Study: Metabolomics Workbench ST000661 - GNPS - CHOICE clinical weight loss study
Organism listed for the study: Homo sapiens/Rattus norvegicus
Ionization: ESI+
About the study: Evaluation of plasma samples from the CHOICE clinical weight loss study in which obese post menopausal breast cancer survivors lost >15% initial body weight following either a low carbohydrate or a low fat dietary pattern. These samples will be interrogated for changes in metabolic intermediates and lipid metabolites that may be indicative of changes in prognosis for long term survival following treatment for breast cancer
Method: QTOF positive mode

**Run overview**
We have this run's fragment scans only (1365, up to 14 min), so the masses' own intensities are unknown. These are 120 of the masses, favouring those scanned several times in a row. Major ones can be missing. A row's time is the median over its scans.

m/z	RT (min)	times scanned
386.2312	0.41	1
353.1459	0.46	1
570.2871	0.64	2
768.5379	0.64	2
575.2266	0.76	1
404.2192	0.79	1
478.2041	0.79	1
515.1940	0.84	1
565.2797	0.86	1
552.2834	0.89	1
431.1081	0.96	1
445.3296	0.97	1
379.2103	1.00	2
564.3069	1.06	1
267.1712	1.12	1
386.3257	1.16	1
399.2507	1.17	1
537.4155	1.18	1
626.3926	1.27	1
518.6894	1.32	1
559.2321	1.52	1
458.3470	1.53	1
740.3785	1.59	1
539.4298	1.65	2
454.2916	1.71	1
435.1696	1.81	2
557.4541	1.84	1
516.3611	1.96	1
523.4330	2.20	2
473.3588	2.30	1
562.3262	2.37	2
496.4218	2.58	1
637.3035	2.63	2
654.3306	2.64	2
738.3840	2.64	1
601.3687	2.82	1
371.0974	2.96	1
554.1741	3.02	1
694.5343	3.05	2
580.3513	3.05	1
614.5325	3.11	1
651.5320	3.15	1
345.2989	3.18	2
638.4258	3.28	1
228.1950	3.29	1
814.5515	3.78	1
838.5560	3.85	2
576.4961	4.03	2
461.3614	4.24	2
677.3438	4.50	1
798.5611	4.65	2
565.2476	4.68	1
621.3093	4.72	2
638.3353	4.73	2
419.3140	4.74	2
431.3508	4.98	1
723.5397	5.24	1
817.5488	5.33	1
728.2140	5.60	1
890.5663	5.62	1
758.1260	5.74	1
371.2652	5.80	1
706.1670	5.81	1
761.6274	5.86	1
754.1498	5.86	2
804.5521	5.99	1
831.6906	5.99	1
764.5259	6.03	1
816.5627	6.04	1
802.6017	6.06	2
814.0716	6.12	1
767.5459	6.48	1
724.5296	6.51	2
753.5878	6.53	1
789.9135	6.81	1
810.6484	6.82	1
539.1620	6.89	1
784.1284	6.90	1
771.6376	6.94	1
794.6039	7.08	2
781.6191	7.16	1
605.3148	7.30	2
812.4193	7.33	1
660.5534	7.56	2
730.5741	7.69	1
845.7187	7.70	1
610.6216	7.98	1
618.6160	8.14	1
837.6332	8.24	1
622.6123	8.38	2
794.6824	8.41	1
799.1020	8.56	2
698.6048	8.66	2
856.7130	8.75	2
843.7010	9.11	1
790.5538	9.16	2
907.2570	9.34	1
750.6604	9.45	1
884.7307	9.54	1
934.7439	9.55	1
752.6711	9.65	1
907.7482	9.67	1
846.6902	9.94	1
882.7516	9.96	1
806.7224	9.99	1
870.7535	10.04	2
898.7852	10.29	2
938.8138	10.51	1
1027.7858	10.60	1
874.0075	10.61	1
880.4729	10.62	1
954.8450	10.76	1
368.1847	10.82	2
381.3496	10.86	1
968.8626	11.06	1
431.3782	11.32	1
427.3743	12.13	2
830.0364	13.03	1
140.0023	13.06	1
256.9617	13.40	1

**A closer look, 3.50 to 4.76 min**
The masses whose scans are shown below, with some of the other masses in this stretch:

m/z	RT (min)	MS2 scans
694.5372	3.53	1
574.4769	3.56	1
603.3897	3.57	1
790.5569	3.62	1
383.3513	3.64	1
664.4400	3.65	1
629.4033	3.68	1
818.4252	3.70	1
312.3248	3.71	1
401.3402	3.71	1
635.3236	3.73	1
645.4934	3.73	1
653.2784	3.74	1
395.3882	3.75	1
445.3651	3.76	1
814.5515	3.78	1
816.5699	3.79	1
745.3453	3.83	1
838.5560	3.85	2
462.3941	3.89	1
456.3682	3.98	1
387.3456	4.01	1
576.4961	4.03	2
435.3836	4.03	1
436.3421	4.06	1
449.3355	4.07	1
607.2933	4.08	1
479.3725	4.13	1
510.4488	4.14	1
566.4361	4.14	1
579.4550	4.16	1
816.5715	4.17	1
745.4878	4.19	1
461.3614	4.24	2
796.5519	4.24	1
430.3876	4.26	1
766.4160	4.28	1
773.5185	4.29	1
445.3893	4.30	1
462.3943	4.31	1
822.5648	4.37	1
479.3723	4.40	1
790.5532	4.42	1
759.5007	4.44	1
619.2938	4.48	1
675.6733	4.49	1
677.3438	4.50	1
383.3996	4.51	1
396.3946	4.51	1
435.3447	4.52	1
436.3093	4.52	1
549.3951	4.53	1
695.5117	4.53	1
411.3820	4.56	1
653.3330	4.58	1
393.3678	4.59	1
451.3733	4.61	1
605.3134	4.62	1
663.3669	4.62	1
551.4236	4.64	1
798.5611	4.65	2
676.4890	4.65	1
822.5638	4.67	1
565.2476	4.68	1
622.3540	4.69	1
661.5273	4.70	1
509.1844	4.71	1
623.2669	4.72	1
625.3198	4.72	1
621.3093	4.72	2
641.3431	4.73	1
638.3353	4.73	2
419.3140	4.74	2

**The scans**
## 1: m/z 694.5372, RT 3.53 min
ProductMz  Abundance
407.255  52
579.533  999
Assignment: Best ion formula, uncertain: C37H77NO8P+.

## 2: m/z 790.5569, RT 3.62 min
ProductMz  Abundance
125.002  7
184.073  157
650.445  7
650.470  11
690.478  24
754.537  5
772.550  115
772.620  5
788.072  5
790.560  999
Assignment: Best ion formula, uncertain: C42H81NO10P+.
Fragment ions:
- 184.073: C5H15NO4P+
- 772.550: C42H79NO9P+ loss of H2O
- 790.560: C42H81NO10P+ precursor

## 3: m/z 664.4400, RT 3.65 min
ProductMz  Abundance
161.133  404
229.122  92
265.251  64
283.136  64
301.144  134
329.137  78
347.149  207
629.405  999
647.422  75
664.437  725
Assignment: Mass differences fit H2O + NH3 to 629.405. By mass alone: 161.133 C12H17+. No confident formula. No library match.

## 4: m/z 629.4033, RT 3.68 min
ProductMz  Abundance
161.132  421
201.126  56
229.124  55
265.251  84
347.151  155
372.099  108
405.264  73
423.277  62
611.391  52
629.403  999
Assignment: Best ion formula, uncertain: C37H57O8+.
Fragment ions:
- 161.132: C12H17+
- 201.126: C14H17O+
- 229.124: C15H17O2+
- 347.151: C19H23O6+
- 405.264: C24H37O5+
- 423.277: C24H39O6+
- 629.403: C37H57O8+ precursor

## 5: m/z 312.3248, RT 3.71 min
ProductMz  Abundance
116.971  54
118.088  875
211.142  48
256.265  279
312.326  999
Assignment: Best ion formula, uncertain: C20H42NO+.

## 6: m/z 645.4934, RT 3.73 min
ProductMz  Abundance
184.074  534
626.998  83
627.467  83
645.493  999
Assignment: [M+H]+ of SM 30:2;O2, C35H69N2O6P.
Fragment ions:
- 184.074: C5H15NO4P+
- 645.493: C35H70N2O6P+ precursor

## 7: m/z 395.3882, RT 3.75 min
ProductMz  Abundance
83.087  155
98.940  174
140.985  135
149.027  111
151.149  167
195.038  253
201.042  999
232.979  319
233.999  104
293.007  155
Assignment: By mass alone: 151.149 C11H19+. No confident formula. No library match.

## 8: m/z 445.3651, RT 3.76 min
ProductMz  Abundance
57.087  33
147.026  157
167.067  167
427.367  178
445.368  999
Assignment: Best ion formula, uncertain: C29H49O3+. A better scan would help confirm this.

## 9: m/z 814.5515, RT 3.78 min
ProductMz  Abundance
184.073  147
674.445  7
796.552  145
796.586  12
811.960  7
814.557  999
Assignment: Ion C44H81NO10P+, likely [M+H]+ of C44H80NO10P; structure open.
Fragment ions:
- 184.073: C5H15NO4P+
- 796.552: C44H79NO9P+ loss of H2O
- 814.557: C44H81NO10P+ precursor

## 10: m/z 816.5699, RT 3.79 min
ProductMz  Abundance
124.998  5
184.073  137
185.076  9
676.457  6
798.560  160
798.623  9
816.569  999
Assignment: Best ion formula, uncertain: C44H81NO10P+. What was isolated is the M+2 isotope of that ion.

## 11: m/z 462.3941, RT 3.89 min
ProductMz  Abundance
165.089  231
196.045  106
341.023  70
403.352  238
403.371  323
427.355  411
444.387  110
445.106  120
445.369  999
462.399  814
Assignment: Mass differences fit NH3 to 445.369, H2O to 444.387. No confident formula. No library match.

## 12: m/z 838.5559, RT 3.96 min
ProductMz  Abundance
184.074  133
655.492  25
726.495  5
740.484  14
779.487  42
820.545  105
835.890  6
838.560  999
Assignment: Ion C46H81NO10P+, likely [M+H]+ of C46H80NO10P; structure open.
Fragment ions:
- 184.074: C5H15NO4P+
- 740.484: C40H71NO9P+ loss of C6H10O
- 779.487: C43H72O10P+ loss of C3H9N
- 820.545: C46H79NO9P+ loss of H2O
- 838.560: C46H81NO10P+ precursor

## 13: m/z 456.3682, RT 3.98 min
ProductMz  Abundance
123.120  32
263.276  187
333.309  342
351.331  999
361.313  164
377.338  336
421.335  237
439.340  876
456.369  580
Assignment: Best ion formula, uncertain: C26H50NO5+. Another ion of the same compound would help confirm this.

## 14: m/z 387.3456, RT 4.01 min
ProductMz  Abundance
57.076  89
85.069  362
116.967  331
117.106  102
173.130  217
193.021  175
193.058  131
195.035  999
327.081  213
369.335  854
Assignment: Ion C23H47O4+, likely [M+H]+ of C23H46O4; structure open. Some main peaks are unassigned, so the spectrum may be mixed.

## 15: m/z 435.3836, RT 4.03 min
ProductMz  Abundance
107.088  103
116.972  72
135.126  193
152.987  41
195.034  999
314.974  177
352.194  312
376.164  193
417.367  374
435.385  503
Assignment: Best ion formula, uncertain: C28H51O3+. A better scan would help confirm this.

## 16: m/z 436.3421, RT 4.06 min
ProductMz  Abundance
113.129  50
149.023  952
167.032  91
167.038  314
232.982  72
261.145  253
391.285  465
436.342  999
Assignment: Best ion formula, uncertain: C26H46NO4+. Likely class: Benzene and substituted derivatives. A better scan would help confirm this.
Candidates for C26H42O4 [M+NH4]+, with the chance of each:
- Diisononyl phthalate, CC(C)CCCCCCOC(=O)c1ccccc1C(=O)OCCCCCCC(C)C: 0.29
- other: 0.71
Fragment ions:
- 149.023: C8H5O3+
- 391.285: C24H39O4+ loss of C2H7N
- 436.342: C26H46NO4+ precursor

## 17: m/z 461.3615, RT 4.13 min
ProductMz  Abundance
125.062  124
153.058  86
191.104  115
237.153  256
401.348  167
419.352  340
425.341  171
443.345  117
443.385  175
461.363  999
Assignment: Best ion formula, uncertain: C29H49O4+.

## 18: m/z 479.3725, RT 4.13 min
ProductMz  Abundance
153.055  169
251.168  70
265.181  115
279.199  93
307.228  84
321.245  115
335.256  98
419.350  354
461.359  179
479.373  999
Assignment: Composition C29H51O5+; not identified further. A better scan would help confirm this.

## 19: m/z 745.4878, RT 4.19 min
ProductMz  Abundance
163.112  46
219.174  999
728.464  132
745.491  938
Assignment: [M+NH4]+ of C44H61N3O6; best candidate, uncertain: CC(C)(C)c1cc(Cn2c(=O)n(Cc3cc(C(C)(C)C)c(O)c(C(C)(C)C)c3)c(=O)n(Cc3cc(C(C)(C)C)c(O)c(C(C)(C)C)c3)c2=O)ccc1O.
Candidates for C44H61N3O6 [M+NH4]+, with the chance of each:
- CC(C)(C)c1cc(Cn2c(=O)n(Cc3cc(C(C)(C)C)c(O)c(C(C)(C)C)c3)c(=O)n(Cc3cc(C(C)(C)C)c(O)c(C(C)(C)C)c3)c2=O)ccc1O: 0.67
- other: 0.33
Fragment ions:
- 163.112: C11H15O+
- 219.174: C15H23O+
- 728.464: C44H62N3O6+ loss of NH3
- 745.491: C44H65N4O6+ precursor

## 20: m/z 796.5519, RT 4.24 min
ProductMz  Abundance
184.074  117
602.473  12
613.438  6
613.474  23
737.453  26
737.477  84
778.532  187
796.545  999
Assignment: Best ion formula, uncertain: C44H79NO9P+.
Fragment ions:
- 184.074: C5H15NO4P+
- 602.473: C37H65NO3P+
- 613.474: C39H66O3P+
- 737.477: C41H70O9P+ loss of C3H9N
- 796.545: C44H79NO9P+ precursor

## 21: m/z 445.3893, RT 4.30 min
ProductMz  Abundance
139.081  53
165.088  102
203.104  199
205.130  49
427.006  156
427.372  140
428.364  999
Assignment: Mass differences fit NH3 to 428.364. Ranked ion formulas (unconfirmed): C27H49N4O+ 0.74. Top candidate: [M+H]+ of C27H48N4O. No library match.

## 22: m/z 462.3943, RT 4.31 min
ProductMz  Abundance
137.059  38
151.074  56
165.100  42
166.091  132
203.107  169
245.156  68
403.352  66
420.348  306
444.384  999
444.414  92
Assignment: Mass differences fit H2O to 444.384, C3H6 to 420.348. Ranked ion formulas (unconfirmed): C29H52NO3+ 0.96. Top candidate: [M+H]+ of C29H51NO3. If C29H52NO3+: assigned ions: 444.384 C29H50NO2+, 420.348 C26H46NO3+, 203.107 C13H15O2+. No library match.

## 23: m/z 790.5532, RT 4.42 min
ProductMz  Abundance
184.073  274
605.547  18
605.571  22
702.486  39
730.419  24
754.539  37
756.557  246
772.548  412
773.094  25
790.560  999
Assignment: Best ion formula, uncertain: C42H81NO10P+.
Fragment ions:
- 184.073: C5H15NO4P+
- 702.486: C41H69NO6P+
- 754.539: C42H77NO8P+ loss of 2 H2O
- 772.548: C42H79NO9P+ loss of H2O
- 790.560: C42H81NO10P+ precursor

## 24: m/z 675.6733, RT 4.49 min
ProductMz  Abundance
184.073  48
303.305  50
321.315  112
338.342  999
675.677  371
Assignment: Composition C44H87N2O2+; not identified further.
Fragment ions:
- 303.305: C22H39+
- 321.315: C22H41O+
- 338.342: C22H44NO+
- 675.677: C44H87N2O2+ precursor

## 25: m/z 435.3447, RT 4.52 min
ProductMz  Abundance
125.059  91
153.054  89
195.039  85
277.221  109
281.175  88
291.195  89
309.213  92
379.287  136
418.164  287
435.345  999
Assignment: Best ion formula, uncertain: C27H47O4+. A better scan would help confirm this.

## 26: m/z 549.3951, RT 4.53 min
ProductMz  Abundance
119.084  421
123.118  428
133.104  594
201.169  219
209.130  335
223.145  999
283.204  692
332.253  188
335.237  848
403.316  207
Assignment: No confident formula. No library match.

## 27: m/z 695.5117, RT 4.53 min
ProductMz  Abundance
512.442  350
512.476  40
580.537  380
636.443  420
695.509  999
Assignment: Best ion formula, uncertain: C37H73N2NaO6P+. A better scan would help confirm this.

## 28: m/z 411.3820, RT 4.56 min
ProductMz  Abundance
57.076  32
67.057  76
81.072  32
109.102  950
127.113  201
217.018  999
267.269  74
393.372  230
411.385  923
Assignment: Best ion formula, uncertain: C26H51O3+.

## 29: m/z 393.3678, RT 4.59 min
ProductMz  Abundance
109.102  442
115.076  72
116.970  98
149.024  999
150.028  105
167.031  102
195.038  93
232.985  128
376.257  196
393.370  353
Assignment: By mass alone: 115.076 C6H11O2+, 109.102 C8H13+. No confident formula. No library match.

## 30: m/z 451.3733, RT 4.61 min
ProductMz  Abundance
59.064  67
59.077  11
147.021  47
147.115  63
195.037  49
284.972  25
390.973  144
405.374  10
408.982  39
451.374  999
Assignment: Best ion formula, uncertain: C26H52NaO4+. Another ion of the same compound would help confirm this.

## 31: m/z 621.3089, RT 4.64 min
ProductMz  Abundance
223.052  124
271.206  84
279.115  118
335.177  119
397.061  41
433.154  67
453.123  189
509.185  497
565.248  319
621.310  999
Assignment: Ion C33H51O7P2+, likely [M+H]+ of C33H50O7P2; structure open. Likely class: Benzene and substituted derivatives.
Fragment ions:
- 223.052: C11H12O3P+
- 271.206: C19H27O+
- 279.115: C15H20O3P+
- 335.177: C19H28O3P+
- 397.061: C17H19O7P2+
- 433.154: C19H31O7P2+
- 453.123: C21H27O7P2+
- 509.185: C25H35O7P2+
- 565.248: C29H43O7P2+ loss of C4H8
- 621.310: C33H51O7P2+ precursor

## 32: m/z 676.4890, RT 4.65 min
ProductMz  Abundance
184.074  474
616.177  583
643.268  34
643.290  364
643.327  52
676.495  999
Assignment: PC 28:1, C36H70NO8P, [M+H]+; phosphatidylcholine by its class-specific fragments.
Fragment ions:
- 184.074: C5H15NO4P+
- 676.495: C36H71NO8P+ precursor

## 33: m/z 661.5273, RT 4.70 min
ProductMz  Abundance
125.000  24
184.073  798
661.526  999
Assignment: [M+H]+ of SM 31:1;O2, C36H73N2O6P (rule-based lipid annotation).
Fragment ions:
- 184.073: C5H15NO4P+
- 661.526: C36H74N2O6P+ precursor

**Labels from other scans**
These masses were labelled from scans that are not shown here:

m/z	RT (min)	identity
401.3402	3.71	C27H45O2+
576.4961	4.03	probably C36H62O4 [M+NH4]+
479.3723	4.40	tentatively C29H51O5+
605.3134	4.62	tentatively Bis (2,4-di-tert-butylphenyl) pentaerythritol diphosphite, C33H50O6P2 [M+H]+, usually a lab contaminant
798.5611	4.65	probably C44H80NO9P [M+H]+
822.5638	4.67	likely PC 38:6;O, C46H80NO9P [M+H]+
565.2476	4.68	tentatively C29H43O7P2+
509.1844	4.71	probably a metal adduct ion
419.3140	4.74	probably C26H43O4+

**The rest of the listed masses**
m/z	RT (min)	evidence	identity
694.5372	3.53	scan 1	tentatively C37H77NO8P+
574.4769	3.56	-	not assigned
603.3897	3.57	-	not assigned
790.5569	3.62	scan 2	tentatively C42H81NO10P+
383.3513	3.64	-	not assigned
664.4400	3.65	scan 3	not assigned
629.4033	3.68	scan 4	tentatively C37H57O8+
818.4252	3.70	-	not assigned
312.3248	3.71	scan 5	tentatively C20H42NO+
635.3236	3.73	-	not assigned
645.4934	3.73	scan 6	SM 30:2;O2, C35H69N2O6P [M+H]+
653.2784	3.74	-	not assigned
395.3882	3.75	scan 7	not assigned
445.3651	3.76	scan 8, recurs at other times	tentatively C29H49O3+ (perhaps background, or a peak's tail)
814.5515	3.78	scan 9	probably C44H80NO10P [M+H]+
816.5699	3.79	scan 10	perhaps an isotope peak of C44H81NO10P+
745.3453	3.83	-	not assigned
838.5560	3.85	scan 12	probably C46H80NO10P [M+H]+
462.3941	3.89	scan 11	not assigned
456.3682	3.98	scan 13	tentatively C26H50NO5+
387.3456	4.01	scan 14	probably C23H46O4 [M+H]+ (the spectrum may be mixed)
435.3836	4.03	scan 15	tentatively C28H51O3+
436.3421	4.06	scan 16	tentatively C26H46NO4+
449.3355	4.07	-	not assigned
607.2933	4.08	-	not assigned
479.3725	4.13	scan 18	probably C29H51O5+
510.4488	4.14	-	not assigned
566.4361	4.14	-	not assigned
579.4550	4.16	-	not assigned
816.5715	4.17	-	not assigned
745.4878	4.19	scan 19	tentatively CC(C)(C)c1cc(Cn2c(=O)n(Cc3cc(C(C)(C)C)c(O)c(C(C)(C)C)c3)c(=O)n(Cc3cc(C(C)(C)C)c(O)c(C(C)(C)C)c3)c2=O)ccc1O, C44H61N3O6 [M+NH4]+, usually a lab contaminant
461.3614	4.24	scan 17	tentatively C29H49O4+
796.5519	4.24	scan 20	tentatively C44H79NO9P+
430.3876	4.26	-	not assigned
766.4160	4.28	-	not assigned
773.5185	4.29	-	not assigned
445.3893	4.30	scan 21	not assigned
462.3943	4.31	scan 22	not assigned
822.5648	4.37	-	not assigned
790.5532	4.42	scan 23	tentatively C42H81NO10P+
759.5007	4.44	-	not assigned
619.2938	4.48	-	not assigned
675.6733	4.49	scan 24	C44H87N2O2+
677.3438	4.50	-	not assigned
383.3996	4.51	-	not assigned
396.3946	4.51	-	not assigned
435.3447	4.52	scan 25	tentatively C27H47O4+
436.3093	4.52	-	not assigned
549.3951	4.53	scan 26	not assigned
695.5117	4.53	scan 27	tentatively C37H73N2NaO6P+
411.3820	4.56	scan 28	tentatively C26H51O3+
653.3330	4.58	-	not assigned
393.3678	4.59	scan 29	not assigned
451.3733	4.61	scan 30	tentatively C26H52NaO4+
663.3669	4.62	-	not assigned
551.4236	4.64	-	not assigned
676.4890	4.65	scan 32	PC 28:1, C36H70NO8P [M+H]+
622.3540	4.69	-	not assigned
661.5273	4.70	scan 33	SM 31:1;O2, C36H73N2O6P [M+H]+
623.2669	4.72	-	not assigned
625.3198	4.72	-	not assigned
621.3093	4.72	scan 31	probably C33H50O7P2 [M+H]+
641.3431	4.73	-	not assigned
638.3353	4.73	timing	probably [M+NH4]+ of the molecule that gives 621.3093 (C33H50O7P2)

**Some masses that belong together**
- At 4.72 min, 2 masses probably come from one molecule, C33H50O7P2: 621.3093 [M+H]+ and 638.3353 [M+NH4]+.